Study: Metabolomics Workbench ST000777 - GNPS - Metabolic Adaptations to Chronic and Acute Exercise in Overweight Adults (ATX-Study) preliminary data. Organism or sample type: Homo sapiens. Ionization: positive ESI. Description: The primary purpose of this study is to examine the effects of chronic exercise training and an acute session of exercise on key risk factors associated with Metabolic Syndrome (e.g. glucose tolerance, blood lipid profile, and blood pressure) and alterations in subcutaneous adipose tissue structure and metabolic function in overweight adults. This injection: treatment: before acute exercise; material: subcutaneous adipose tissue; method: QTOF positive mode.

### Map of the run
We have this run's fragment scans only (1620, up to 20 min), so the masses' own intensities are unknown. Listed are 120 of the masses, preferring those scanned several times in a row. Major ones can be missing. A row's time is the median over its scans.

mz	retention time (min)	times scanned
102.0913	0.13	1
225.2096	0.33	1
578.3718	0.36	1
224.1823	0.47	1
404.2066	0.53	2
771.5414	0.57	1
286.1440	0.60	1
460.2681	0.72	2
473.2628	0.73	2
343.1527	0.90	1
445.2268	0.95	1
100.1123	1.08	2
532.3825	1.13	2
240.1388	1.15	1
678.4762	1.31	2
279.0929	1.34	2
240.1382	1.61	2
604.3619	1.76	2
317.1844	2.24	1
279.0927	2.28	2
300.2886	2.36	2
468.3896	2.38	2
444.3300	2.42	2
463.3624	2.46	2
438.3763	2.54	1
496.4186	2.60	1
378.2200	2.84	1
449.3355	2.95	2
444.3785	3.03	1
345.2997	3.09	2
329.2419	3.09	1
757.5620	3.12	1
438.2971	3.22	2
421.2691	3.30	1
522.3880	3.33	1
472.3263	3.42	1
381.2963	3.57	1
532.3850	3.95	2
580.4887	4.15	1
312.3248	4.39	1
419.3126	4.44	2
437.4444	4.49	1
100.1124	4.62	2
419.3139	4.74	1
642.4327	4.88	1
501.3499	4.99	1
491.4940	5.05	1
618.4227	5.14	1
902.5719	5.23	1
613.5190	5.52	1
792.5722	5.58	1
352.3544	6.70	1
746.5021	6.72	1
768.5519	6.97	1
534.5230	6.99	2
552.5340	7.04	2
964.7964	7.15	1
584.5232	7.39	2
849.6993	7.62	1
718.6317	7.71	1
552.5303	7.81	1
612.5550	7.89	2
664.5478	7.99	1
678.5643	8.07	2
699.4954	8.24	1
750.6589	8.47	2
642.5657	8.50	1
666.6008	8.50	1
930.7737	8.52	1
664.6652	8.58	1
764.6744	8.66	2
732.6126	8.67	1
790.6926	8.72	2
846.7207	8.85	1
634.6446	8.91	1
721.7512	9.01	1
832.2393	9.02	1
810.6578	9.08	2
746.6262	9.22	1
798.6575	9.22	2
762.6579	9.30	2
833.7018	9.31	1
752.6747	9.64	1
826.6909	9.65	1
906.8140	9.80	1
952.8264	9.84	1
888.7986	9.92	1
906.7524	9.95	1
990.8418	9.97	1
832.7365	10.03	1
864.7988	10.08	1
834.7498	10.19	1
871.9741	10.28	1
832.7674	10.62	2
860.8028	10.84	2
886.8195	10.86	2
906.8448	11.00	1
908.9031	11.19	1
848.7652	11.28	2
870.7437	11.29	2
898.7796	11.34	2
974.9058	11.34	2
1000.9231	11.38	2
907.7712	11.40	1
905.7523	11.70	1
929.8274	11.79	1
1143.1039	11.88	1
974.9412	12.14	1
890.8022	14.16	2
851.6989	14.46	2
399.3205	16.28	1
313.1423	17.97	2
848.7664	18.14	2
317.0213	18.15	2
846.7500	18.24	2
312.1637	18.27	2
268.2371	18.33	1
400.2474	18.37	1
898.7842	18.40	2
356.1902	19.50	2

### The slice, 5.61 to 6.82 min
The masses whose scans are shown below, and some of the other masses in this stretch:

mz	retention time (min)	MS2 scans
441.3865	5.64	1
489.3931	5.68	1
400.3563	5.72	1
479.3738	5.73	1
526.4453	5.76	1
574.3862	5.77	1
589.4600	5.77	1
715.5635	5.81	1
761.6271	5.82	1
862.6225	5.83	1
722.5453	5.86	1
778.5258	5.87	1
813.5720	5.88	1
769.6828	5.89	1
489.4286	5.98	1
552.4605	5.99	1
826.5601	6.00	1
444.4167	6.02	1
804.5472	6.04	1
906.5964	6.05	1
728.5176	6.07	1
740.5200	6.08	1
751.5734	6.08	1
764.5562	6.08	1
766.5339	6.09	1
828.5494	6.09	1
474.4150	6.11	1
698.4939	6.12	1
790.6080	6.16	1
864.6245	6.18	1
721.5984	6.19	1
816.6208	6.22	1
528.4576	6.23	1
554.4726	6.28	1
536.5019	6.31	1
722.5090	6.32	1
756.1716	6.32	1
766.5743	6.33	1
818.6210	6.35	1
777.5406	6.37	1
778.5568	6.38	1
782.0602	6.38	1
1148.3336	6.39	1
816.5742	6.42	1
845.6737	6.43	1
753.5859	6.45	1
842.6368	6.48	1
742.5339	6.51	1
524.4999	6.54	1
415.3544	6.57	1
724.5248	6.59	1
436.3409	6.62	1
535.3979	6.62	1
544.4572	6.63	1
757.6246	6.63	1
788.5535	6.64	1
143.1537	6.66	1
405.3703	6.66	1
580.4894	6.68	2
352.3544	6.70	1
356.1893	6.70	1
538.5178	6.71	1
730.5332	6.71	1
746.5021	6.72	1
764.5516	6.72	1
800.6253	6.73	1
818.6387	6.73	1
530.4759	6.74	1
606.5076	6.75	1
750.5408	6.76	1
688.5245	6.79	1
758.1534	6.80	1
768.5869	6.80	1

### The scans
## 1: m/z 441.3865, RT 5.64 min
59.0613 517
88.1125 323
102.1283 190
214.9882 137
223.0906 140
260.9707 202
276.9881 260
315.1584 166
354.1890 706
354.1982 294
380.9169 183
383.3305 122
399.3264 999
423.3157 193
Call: Small ions: 102.1283 C6H16N+, 88.1125 C5H14N+, 59.0613 C2H7N2+.

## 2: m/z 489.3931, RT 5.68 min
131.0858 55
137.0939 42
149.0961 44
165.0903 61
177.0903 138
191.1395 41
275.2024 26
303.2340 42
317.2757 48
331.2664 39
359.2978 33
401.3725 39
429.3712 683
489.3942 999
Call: Composition C31H53O4+; not identified further.
Peak assignments: 489.3942: C31H53O4+ (precursor) | 429.3712: C29H49O2+ loss of C2H4O2 | 177.0903: C11H13O2+ | 165.0903: C10H13O2+ | 149.0961: C10H13O+ | 131.0858: C10H11+

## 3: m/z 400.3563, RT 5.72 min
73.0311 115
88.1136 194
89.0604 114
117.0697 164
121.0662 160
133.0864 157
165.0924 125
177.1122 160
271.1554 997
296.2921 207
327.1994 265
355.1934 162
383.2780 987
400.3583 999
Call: Small ions: 133.0864 C6H13O3+, 117.0697 C9H9+, 89.0604 C4H9O2+. Possible markers: 133.0864 (polyethylene glycol unit).

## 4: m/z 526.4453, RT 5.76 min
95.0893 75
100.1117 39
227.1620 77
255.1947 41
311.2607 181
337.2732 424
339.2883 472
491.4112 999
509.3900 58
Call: Best ion formula, uncertain: C31H60NO5+.
Peak assignments: 491.4112: C31H55O4+ loss of H2O + NH3 | 339.2883: C21H39O3+ | 337.2732: C21H37O3+ | 255.1947: C15H27O3+

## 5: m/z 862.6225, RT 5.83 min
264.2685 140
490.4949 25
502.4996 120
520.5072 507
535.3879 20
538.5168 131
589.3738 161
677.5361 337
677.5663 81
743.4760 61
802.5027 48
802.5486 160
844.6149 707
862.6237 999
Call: Tentatively the lipid Hex2Cer 34:1;O2 (C46H87NO13, [M+H]+).
Peak assignments: 862.6237: C46H88NO13+ (precursor) | 844.6149: C46H86NO12+ loss of H2O | 802.5486: C43H78O13+• | 538.5168: C34H68NO3+ | 520.5072: C34H66NO2+ | 502.4996: C34H64NO+ | 264.2685: C18H34N+

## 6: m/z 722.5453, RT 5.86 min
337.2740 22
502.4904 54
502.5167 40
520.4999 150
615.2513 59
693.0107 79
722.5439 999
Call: Best ion formula, uncertain: C40H78NNaO6P+. Another ion of the same compound would help confirm this.
Peak assignments: 722.5439: C40H78NNaO6P+ (precursor) | 337.2740: C21H37O3+

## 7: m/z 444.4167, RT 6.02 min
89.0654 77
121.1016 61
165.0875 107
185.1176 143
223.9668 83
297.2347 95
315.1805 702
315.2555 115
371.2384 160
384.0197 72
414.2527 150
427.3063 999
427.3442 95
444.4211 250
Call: Best ion formula, uncertain: C30H54NO+. The call may need more than this one scan.

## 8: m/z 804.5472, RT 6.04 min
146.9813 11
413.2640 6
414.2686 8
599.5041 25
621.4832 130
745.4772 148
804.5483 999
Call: C44H80NNaO8P+; most likely C44H80NO8P as [M+Na]+. No structure assigned. Likely class: Glycerophospholipids.
Peak assignments: 804.5483: C44H80NNaO8P+ (precursor) | 745.4772: C41H71NaO8P+ loss of C3H9N | 146.9813: C2H5NaO4P+

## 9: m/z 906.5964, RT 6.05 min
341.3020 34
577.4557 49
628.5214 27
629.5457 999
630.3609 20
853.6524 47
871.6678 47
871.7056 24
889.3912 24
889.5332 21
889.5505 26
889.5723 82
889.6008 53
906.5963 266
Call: C47H89NO13P+; most likely C47H85O13P as [M+NH4]+. No structure assigned. Likely class: Glycerophospholipids.

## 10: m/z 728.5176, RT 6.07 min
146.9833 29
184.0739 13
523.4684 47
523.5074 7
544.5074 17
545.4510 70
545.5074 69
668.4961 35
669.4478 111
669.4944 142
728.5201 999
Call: Best ion formula, uncertain: C38H76NNaO8P+. Likely class: Glycerophospholipids. A better scan would help confirm this.
Peak assignments: 728.5201: C38H76NNaO8P+ (precursor) | 669.4478: C35H67NaO8P+ loss of C3H9N | 668.4961: C36H72NNaO6P+ loss of C2H4O2 | 545.5074: C33H70O3P+ | 523.5074: C34H67O3+ | 523.4684: C31H64NaO4+ | 146.9833: C4H4O4P+

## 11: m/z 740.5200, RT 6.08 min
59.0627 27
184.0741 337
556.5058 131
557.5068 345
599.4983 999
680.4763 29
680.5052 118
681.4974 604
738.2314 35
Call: Composition C41H75NO8P+; not identified further. Likely class: Glycerophospholipids.
Peak assignments: 680.5052: C39H71NO6P+ loss of C2H4O2 | 557.5068: C34H70O3P+ | 184.0741: C5H15NO4P+

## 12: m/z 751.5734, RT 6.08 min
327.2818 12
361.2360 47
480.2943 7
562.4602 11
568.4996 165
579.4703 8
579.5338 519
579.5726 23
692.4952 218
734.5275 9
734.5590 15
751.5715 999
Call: Best ion formula, uncertain: C41H81N2NaO6P+. A better scan would help confirm this.

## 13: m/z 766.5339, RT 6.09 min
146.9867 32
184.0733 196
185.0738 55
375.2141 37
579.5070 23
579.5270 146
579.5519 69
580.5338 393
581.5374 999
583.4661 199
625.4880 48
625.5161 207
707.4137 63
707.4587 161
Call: Best ion formula, uncertain: C41H78NNaO8P+.
Peak assignments: 707.4587: C38H69NaO8P+ loss of C3H9N | 625.5161: C39H70NaO4+

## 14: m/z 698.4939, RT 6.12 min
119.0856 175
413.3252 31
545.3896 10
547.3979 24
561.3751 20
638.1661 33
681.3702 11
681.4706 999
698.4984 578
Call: Best ion formula, uncertain: C42H68NO7+.
Candidates for C42H64O7 [M+NH4]+, with the chance of each: CCCCCCCCCCCCCCCCCC(=O)OCC(O)C1OC(c2ccc(C)c(C)c2)OC2COC(c3ccc(C)c(C)c3)OC21 (14%) | not listed (86%)
Peak assignments: 698.4984: C42H68NO7+ (precursor) | 681.4706: C42H65O7+ loss of NH3 | 119.0856: C9H11+

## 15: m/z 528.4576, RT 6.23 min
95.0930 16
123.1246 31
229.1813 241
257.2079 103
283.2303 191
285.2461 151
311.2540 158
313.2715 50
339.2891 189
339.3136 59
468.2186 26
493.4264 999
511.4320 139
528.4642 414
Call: [M+NH4]+ of DG 10:0_18:1, C31H58O5 (rule-based lipid annotation).
Peak assignments: 528.4642: C31H62NO5+ (precursor) | 493.4264: C31H57O4+ loss of H2O + NH3 | 339.2891: C21H39O3+ | 285.2461: C20H31N+• | 283.2303: C20H29N+• | 229.1813: C13H25O3+

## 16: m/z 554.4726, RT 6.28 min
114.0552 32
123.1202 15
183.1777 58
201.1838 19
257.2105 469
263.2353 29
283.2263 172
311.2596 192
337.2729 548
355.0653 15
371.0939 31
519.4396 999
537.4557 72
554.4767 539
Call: C33H64NO5+; most likely C33H60O5 as [M+NH4]+. No structure assigned. Likely class: Glycerolipids.
Peak assignments: 554.4767: C33H64NO5+ (precursor) | 519.4396: C33H59O4+ loss of H2O + NH3 | 337.2729: C21H37O3+ | 311.2596: C19H35O3+ | 283.2263: C17H31O3+ | 257.2105: C15H29O3+

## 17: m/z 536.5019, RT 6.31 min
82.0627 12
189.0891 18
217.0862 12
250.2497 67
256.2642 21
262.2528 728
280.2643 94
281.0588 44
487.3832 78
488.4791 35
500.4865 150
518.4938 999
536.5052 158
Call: C34H66NO3+; most likely C34H65NO3 as [M+H]+. No structure assigned.
Peak assignments: 536.5052: C34H66NO3+ (precursor) | 518.4938: C34H64NO2+ loss of H2O | 280.2643: C18H34NO+ | 262.2528: C18H32N+

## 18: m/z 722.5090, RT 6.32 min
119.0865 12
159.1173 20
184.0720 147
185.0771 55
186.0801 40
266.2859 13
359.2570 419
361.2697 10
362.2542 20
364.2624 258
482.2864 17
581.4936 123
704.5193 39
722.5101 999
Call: Composition C41H73NO7P+; not identified further. Likely class: Glycerophospholipids.
Peak assignments: 722.5101: C41H73NO7P+ (precursor) | 581.4936: C39H65O3+ | 359.2570: C23H35O3+ | 159.1173: C12H15+

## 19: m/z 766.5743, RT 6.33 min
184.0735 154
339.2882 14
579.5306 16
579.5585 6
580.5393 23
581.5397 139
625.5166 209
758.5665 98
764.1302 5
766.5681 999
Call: ether phosphatidylcholine; PC O-36:5; C44H80NO7P; [M+H]+.
Peak assignments: 766.5681: C44H81NO7P+ (precursor) | 339.2882: C21H39O3+ | 184.0735: C5H15NO4P+

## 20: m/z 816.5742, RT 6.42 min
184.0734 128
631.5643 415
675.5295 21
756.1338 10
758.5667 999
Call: Fragments are those of a phosphatidylserine. Mass fits PS 38:2, C44H82NO10P, as [M+H]+.
Peak assignments: 758.5667: C42H81NO8P+ loss of C2H2O2 | 631.5643: C41H75O4+

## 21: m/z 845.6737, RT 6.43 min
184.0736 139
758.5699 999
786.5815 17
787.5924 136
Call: Best ion formula, uncertain: C47H94N2O8P+.
Peak assignments: 787.5924: C43H84N2O8P+ loss of C4H10 | 758.5699: C42H81NO8P+ loss of C5H13N | 184.0736: C5H15NO4P+

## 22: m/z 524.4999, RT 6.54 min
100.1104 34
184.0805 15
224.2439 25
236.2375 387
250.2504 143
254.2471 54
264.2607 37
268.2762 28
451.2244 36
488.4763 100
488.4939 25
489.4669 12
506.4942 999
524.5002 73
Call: Tentatively the lipid Cer 33:1;O2 (C33H65NO3, [M+H]+).
Peak assignments: 524.5002: C33H66NO3+ (precursor) | 506.4942: C33H64NO2+ loss of H2O | 254.2471: C16H32NO+ | 236.2375: C16H30N+

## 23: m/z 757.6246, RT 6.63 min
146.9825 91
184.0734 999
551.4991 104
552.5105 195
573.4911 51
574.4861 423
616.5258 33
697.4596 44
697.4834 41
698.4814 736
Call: Lipid SM 38:2;O2 (C43H85N2O6P, [M+H]+); chains and positions are not fixed.
Peak assignments: 184.0734: C5H15NO4P+

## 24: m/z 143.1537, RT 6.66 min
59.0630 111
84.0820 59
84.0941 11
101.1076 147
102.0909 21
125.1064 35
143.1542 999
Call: C8H19N2+; most likely C8H18N2 as [M+H]+. No structure assigned.

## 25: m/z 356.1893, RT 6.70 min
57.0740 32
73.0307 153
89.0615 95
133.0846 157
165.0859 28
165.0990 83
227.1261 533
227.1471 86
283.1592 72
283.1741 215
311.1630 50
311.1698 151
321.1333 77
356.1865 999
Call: Precursor loses CH3NO to 311.1698, C5H7NO3 to 227.1471.

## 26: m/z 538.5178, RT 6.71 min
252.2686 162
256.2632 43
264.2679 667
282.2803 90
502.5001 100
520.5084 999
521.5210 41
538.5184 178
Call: The fragments point to ceramide: Cer 18:1;O2/16:0, C34H67NO3, [M+H]+.
Peak assignments: 538.5184: C34H68NO3+ (precursor) | 520.5084: C34H66NO2+ loss of H2O | 502.5001: C34H64NO+ loss of 2 H2O | 282.2803: C18H36NO+ | 264.2679: C18H34N+ | 256.2632: C16H34NO+ | 252.2686: C17H34N+

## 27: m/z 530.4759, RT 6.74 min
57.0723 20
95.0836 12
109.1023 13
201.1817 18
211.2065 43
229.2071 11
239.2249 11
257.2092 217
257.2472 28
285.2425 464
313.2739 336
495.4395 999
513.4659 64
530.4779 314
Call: diacylglycerol; DG 28:0; C31H60O5; [M+NH4]+.
Peak assignments: 530.4779: C31H64NO5+ (precursor) | 495.4395: C31H59O4+ loss of H2O + NH3 | 313.2739: C19H37O3+ | 285.2425: C17H33O3+ | 211.2065: C14H27O+

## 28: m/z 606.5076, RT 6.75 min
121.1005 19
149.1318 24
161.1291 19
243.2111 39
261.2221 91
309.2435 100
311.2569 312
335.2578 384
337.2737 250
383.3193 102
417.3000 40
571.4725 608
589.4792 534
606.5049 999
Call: Lipid: DG 34:4 (C37H64O5, [M+NH4]+).
Peak assignments: 606.5049: C37H68NO5+ (precursor) | 589.4792: C37H65O5+ loss of NH3 | 571.4725: C37H63O4+ loss of H2O + NH3 | 337.2737: C21H37O3+ | 335.2578: C21H35O3+ | 311.2569: C19H35O3+ | 309.2435: C19H33O3+ | 261.2221: C18H29O+ | 243.2111: C18H27+

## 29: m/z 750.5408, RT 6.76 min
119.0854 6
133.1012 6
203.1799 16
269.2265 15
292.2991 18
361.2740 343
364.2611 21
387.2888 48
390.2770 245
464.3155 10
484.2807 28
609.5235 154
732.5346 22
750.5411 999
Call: C43H77NO7P+; most likely C43H76NO7P as [M+H]+. No structure assigned. Likely class: Glycerophospholipids.
Peak assignments: 750.5411: C43H77NO7P+ (precursor) | 732.5346: C43H75NO6P+ loss of H2O | 609.5235: C41H69O3+ | 484.2807: C25H43NO6P+ | 387.2888: C25H39O3+ | 364.2611: C18H39NO4P+ | 361.2740: C23H37O3+ | 292.2991: C20H38N+ | 269.2265: C20H29+ | 203.1799: C15H23+

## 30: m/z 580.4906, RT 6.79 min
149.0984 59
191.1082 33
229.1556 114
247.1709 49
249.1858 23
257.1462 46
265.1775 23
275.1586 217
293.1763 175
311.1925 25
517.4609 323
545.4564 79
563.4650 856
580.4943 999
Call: C35H66NO5+; most likely C35H62O5 as [M+NH4]+. No structure assigned.
Peak assignments: 580.4943: C35H66NO5+ (precursor) | 563.4650: C35H63O5+ loss of NH3 | 545.4564: C35H61O4+ loss of H2O + NH3 | 517.4609: C34H61O3+ loss of CH5NO2 | 293.1763: C17H25O4+ | 247.1709: C16H23O2+

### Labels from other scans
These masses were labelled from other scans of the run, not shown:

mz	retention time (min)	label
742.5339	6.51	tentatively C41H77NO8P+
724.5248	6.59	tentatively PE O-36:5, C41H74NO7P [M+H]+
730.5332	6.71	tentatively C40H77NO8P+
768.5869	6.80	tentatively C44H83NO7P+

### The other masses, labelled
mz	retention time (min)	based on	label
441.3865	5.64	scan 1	unassigned
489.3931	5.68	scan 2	C31H53O4+
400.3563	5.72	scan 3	unassigned
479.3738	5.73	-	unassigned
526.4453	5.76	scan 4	tentatively C31H60NO5+
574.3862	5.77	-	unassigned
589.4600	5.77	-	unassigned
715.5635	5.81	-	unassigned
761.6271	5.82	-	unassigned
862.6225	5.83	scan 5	tentatively Hex2Cer 34:1;O2, C46H87NO13 [M+H]+
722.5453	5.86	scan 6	tentatively C40H78NNaO6P+
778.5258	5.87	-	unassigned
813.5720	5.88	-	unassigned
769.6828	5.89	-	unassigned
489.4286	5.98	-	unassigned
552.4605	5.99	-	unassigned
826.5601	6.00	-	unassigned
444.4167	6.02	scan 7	tentatively C30H54NO+
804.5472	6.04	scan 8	probably C44H80NO8P [M+Na]+
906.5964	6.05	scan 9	probably C47H85O13P [M+NH4]+
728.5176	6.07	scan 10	tentatively C38H76NNaO8P+
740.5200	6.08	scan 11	C41H75NO8P+
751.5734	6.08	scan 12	tentatively C41H81N2NaO6P+
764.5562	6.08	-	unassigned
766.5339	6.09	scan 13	tentatively C41H78NNaO8P+
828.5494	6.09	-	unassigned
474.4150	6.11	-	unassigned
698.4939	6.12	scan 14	tentatively C42H68NO7+
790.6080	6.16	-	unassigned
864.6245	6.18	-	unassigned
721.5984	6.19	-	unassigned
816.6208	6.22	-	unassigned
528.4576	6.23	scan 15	DG 10:0_18:1, C31H58O5 [M+NH4]+
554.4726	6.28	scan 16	probably C33H60O5 [M+NH4]+
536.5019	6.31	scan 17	probably C34H65NO3 [M+H]+
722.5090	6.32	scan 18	C41H73NO7P+
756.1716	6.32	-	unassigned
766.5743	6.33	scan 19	PC O-36:5, C44H80NO7P [M+H]+
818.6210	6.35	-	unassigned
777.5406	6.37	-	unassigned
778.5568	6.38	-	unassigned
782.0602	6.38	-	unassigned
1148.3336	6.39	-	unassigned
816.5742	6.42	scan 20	PS 38:2, C44H82NO10P [M+H]+
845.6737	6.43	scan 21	tentatively C47H94N2O8P+
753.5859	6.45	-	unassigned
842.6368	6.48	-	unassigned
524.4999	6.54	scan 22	tentatively Cer 33:1;O2, C33H65NO3 [M+H]+
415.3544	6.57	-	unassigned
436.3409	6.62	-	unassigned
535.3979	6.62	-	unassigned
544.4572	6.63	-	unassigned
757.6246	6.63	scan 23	SM 38:2;O2, C43H85N2O6P [M+H]+
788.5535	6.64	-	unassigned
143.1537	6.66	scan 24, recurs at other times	probably C8H18N2 [M+H]+ (perhaps background, or a peak's tail)
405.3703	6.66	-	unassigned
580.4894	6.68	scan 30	probably C35H62O5 [M+NH4]+
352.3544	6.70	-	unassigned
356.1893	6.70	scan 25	unassigned
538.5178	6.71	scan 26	Cer 18:1;O2/16:0, C34H67NO3 [M+H]+
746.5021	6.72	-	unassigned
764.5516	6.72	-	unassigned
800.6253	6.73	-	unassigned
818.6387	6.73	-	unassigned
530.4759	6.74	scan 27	DG 28:0, C31H60O5 [M+NH4]+
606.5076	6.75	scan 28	DG 34:4, C37H64O5 [M+NH4]+
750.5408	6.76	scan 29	probably C43H76NO7P [M+H]+
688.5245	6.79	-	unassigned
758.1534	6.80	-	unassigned